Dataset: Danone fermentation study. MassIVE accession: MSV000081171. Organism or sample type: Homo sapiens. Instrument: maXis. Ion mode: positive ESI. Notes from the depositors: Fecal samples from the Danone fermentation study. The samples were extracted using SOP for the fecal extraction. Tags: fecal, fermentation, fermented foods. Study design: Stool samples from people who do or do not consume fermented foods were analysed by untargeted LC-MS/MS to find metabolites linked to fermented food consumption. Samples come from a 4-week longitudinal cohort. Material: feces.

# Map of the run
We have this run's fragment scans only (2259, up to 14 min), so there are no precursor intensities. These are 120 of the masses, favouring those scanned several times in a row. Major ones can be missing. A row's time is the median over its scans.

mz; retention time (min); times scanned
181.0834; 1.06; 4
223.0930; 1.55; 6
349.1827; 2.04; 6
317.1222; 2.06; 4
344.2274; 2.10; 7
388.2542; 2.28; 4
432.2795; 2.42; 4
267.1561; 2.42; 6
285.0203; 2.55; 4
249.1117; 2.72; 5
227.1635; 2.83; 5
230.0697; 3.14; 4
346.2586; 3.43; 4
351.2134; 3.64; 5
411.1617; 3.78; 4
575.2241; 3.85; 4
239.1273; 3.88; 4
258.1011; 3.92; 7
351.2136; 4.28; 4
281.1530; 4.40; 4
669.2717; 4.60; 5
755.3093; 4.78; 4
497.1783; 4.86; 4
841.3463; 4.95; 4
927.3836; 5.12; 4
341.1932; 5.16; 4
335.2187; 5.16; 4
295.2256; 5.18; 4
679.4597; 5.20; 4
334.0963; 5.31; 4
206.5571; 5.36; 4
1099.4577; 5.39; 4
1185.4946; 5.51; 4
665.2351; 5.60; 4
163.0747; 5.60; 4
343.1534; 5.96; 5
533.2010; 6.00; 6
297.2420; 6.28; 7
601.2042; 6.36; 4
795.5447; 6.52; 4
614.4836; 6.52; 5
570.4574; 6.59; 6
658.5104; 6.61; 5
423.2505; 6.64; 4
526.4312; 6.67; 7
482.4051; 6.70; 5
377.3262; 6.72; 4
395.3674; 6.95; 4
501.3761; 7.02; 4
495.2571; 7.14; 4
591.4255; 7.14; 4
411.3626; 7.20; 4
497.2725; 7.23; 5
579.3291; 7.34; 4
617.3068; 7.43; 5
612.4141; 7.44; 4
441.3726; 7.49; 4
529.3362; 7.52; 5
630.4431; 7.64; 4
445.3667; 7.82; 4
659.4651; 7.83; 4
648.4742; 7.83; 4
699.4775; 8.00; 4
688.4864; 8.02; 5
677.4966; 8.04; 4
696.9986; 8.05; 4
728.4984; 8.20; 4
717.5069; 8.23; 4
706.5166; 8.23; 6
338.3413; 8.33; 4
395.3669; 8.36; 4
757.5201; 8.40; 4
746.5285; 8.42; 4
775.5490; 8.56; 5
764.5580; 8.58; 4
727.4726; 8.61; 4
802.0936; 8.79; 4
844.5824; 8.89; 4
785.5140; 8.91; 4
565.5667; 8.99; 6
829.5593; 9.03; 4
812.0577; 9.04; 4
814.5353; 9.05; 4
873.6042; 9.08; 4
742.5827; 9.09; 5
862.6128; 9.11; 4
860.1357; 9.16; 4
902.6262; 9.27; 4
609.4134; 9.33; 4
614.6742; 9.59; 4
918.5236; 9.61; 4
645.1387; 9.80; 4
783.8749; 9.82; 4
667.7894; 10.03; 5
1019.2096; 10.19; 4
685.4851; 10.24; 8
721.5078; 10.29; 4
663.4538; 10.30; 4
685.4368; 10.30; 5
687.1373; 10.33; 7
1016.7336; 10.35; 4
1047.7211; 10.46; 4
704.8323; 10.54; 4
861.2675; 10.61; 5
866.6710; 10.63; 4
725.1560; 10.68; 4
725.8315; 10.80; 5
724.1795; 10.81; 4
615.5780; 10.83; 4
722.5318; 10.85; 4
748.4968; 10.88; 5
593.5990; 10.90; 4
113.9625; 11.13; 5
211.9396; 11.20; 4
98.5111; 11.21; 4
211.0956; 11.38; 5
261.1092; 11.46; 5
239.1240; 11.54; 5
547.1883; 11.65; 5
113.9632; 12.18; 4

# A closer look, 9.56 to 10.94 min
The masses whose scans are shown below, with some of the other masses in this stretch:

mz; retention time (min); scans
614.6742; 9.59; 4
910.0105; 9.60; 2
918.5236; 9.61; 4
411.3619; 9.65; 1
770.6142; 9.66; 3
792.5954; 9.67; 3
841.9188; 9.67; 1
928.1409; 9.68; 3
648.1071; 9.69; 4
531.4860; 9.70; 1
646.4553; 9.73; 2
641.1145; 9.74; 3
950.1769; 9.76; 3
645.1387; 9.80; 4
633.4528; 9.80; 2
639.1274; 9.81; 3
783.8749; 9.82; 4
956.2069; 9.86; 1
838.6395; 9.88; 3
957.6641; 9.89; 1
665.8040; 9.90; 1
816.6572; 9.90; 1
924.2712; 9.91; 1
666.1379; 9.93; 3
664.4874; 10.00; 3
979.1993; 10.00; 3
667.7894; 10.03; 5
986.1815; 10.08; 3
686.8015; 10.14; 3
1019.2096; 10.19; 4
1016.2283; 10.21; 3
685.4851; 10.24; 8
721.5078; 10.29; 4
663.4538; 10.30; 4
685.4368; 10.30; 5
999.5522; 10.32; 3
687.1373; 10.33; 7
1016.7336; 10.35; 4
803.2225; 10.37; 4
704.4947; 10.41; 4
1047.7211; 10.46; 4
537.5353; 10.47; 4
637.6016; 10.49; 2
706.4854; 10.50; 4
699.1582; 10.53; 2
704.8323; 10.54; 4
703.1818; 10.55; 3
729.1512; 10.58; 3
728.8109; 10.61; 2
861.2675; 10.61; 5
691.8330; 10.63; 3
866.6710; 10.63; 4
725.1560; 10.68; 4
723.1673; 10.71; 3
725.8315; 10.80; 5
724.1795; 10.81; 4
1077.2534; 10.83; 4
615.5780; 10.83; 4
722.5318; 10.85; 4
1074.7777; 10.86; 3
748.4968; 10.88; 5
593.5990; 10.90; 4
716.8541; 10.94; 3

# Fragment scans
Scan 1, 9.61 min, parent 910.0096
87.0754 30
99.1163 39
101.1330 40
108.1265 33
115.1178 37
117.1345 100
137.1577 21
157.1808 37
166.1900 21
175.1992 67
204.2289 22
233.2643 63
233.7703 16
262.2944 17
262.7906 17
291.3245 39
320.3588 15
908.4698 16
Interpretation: By mass alone: 101.1330 C7H17+, 99.1163 C7H15+. Formula: undetermined. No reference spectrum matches.

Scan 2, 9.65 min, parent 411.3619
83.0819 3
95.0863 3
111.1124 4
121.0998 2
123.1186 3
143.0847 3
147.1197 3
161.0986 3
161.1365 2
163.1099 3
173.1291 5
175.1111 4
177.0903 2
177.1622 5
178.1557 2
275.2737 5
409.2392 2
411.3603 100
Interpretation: Tentative composition C29H47O+.

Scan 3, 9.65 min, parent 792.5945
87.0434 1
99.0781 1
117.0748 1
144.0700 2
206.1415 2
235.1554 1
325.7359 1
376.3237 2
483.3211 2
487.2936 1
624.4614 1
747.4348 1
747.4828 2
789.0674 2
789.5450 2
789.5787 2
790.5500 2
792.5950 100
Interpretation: Tentative composition C44H83NNaO9+. Another ion of the same compound would help confirm this.

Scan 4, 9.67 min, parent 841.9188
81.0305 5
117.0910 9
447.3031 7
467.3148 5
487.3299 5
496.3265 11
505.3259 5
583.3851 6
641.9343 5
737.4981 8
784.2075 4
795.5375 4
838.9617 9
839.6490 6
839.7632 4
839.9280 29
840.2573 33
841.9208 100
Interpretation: By mass alone: 117.0910 C6H13O2+. Formula: undetermined. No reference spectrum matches.

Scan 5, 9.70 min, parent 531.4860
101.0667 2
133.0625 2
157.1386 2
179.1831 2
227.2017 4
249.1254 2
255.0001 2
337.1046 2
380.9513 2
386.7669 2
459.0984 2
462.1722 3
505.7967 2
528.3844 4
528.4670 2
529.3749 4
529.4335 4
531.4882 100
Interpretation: Ion formula C32H64N2NaO2+; adduct and structure open. Another ion of the same compound would help confirm this.

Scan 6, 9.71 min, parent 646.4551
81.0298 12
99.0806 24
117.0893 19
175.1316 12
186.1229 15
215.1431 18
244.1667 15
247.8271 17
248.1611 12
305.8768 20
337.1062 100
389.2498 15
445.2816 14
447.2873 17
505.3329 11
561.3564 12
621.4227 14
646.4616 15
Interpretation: By mass alone: 99.0806 C6H11O+. Formula: undetermined. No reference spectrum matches.

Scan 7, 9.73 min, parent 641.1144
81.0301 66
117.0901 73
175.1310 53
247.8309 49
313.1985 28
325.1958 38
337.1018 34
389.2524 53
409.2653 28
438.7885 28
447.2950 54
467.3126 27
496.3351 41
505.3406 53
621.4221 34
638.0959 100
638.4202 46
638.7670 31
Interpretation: Tentative composition C30H25O16+. This scan alone may not settle the call. Some main peaks are unassigned, so the spectrum may be mixed.

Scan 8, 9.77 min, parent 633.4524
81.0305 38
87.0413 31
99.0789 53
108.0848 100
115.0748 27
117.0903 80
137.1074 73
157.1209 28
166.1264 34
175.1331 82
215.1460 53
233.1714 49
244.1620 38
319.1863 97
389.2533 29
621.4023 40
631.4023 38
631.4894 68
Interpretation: By mass alone: 137.1074 C8H13N2+. Formula: undetermined. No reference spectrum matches.

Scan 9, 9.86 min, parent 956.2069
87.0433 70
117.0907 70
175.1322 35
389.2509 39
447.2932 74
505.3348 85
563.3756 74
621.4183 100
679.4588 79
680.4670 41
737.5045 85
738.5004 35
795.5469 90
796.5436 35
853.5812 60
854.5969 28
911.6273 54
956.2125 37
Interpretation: By mass alone: 87.0433 C4H7O2+. Formula: undetermined. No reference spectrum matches.

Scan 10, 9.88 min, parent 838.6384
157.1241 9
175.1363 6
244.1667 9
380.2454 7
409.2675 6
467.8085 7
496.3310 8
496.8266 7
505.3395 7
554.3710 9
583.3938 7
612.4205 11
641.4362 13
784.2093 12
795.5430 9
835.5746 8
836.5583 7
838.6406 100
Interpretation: Tentative composition C46H89NNaO10+. Another ion of the same compound would help confirm this.

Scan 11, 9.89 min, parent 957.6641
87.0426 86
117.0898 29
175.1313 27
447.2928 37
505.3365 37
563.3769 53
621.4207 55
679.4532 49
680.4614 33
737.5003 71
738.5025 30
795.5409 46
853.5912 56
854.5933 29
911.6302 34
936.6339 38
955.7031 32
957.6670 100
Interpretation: Formula: undetermined. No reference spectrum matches.

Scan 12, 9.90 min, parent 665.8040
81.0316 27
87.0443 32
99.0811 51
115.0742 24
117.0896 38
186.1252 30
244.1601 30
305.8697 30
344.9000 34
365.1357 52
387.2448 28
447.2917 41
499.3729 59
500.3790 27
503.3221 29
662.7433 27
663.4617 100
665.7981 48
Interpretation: Likely inorganic or metal-containing ion. This scan alone may not settle the call. Estimated probability 0.77.

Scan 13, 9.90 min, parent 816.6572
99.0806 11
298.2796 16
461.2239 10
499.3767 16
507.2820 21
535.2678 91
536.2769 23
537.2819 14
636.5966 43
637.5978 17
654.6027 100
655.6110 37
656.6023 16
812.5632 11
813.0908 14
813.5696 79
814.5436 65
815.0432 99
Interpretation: Likely formula C46H89NO10 ([M+H]+, ion C46H90NO10+). Some main peaks are unassigned, so the spectrum may be mixed.

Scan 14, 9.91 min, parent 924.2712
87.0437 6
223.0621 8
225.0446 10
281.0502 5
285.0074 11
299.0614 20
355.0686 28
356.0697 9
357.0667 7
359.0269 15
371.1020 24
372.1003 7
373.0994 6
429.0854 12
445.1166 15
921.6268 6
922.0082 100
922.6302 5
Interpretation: Likely siloxane background ion. Estimated probability 0.95.

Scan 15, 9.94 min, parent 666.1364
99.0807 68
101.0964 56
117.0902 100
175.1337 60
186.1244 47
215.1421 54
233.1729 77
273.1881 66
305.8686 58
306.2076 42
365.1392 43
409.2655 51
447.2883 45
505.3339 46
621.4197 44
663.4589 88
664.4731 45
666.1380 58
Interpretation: Likely inorganic or metal-containing ion. This scan alone may not settle the call. Estimated probability 0.59.

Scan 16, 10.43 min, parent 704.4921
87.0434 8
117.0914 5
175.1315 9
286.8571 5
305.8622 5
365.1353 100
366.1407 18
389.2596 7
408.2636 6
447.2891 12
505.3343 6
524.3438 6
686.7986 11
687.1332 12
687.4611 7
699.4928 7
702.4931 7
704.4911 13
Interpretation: By mass alone: 117.0914 C6H13O2+, 87.0434 C4H7O2+. Formula: undetermined. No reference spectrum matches.

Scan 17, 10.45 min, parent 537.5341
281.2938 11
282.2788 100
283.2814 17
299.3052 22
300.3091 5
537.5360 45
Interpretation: [M+H]+ of C34H68N2O2; a weak lead is N-[2-(hexadecanoylamino)ethyl]hexadecanamide, CCCCCCCCCCCCCCCC(=O)NCCNC(=O)CCCCCCCCCCCCCCC or something close to it. Estimated probability 0.68. Class: Fatty Acyls.
Fragment ions: 281.2938 = C18H37N2+ | 282.2788 = C18H36NO+ | 299.3052 = C18H39N2O+ | 537.5360 = precursor

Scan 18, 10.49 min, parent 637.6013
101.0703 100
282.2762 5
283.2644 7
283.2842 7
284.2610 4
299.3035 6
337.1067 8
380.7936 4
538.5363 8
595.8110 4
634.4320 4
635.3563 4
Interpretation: Likely inorganic or metal-containing ion. This scan alone may not settle the call. Estimated probability 0.75.

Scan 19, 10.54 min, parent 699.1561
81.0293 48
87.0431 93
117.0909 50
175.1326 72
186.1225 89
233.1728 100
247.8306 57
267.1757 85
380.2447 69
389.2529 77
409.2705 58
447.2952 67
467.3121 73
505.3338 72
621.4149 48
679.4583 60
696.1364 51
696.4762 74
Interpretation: By mass alone: 87.0431 C4H7O2+. Formula: undetermined. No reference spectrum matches.

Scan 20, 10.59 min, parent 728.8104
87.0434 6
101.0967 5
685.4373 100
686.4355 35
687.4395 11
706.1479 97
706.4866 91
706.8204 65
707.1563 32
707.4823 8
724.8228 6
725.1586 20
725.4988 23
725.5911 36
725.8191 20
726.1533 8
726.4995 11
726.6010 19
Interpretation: By mass alone: 101.0967 C6H13O+, 87.0434 C4H7O2+. Formula: undetermined. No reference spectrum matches.

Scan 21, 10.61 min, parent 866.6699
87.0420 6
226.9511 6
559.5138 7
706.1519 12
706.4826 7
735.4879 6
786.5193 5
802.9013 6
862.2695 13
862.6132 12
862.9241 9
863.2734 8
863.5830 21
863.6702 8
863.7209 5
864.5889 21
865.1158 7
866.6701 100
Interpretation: Tentative composition C48H93NNaO10+. Another ion of the same compound would help confirm this.

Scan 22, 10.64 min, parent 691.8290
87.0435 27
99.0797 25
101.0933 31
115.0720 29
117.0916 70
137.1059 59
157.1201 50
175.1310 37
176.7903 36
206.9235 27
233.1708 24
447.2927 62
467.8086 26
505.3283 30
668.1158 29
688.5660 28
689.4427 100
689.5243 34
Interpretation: By mass alone: 117.0916 C6H13O2+, 87.0435 C4H7O2+. Formula: undetermined. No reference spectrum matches.

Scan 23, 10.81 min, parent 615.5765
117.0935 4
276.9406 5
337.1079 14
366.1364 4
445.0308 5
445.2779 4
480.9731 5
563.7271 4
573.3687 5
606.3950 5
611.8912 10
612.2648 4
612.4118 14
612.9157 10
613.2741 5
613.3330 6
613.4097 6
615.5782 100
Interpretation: Tentative composition C38H76N2NaO2+. Another ion of the same compound would help confirm this.

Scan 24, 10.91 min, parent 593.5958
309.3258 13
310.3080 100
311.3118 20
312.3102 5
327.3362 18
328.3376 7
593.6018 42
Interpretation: Ion formula C38H77N2O2+; adduct and structure open. This scan alone may not settle the call.

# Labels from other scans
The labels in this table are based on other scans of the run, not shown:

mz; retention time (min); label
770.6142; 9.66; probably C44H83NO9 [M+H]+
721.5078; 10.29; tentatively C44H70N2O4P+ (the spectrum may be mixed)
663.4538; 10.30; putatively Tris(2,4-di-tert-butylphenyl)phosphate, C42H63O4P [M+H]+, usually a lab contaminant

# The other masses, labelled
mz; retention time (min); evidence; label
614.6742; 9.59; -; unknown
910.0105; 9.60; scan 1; unknown
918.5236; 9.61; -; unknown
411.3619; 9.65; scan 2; tentatively C29H47O+
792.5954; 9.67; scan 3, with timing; probably [M+Na]+ of the molecule that gives 770.6142 (C44H83NO9)
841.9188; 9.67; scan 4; unknown
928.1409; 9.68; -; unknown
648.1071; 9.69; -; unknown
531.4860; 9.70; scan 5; probably C32H64N2NaO2+
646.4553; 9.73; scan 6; unknown
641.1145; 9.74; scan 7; tentatively C30H25O16+ (the spectrum may be mixed)
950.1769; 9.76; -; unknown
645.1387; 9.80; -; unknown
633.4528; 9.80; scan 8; unknown
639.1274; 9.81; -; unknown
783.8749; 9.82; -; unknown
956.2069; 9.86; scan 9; unknown
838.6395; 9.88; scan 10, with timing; probably [M+Na]+ of the molecule that gives 816.6572 (C46H89NO10)
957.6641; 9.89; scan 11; unknown
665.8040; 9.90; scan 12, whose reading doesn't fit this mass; unknown
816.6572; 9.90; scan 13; probably C46H89NO10 [M+H]+ (the spectrum may be mixed)
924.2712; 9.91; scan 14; probably a siloxane background ion
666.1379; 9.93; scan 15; probably an inorganic or metal-containing ion
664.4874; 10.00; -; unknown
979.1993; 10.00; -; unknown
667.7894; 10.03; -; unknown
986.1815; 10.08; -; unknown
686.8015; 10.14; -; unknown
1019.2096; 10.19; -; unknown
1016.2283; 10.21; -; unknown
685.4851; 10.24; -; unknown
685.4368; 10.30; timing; probably [M+Na]+ of the molecule that gives 663.4538 (putatively Tris(2,4-di-tert-butylphenyl)phosphate), usually a lab contaminant
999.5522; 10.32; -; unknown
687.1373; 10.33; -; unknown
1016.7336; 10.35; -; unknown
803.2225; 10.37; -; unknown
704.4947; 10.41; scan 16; unknown
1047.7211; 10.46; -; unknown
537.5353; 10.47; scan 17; tentatively N-[2-(hexadecanoylamino)ethyl]hexadecanamide or an isomer, C34H68N2O2 [M+H]+, usually a lab contaminant
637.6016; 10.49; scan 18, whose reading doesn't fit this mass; unknown
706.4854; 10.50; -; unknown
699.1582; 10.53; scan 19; unknown
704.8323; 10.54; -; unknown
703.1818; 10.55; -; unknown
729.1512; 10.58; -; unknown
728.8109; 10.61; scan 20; unknown
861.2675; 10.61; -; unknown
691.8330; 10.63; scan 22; unknown
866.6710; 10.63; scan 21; tentatively C48H93NNaO10+
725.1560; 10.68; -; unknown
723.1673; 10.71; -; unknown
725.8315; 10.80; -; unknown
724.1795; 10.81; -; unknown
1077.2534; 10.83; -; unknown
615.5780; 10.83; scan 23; tentatively C38H76N2NaO2+
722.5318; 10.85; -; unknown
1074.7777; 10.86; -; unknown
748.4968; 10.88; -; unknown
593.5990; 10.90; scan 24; probably C38H77N2O2+
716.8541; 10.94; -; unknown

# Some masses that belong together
- At 9.66 min, 2 masses probably come from one molecule, C44H83NO9: 770.6142 [M+H]+ and 792.5954 [M+Na]+.
- At 9.90 min, 2 masses probably come from one molecule, C46H89NO10: 816.6572 [M+H]+ and 838.6395 [M+Na]+.
- At 10.30 min, 2 masses probably come from one molecule, putatively Tris(2,4-di-tert-butylphenyl)phosphate (C42H63O4P), usually a lab contaminant: 663.4538 [M+H]+ and 685.4368 [M+Na]+.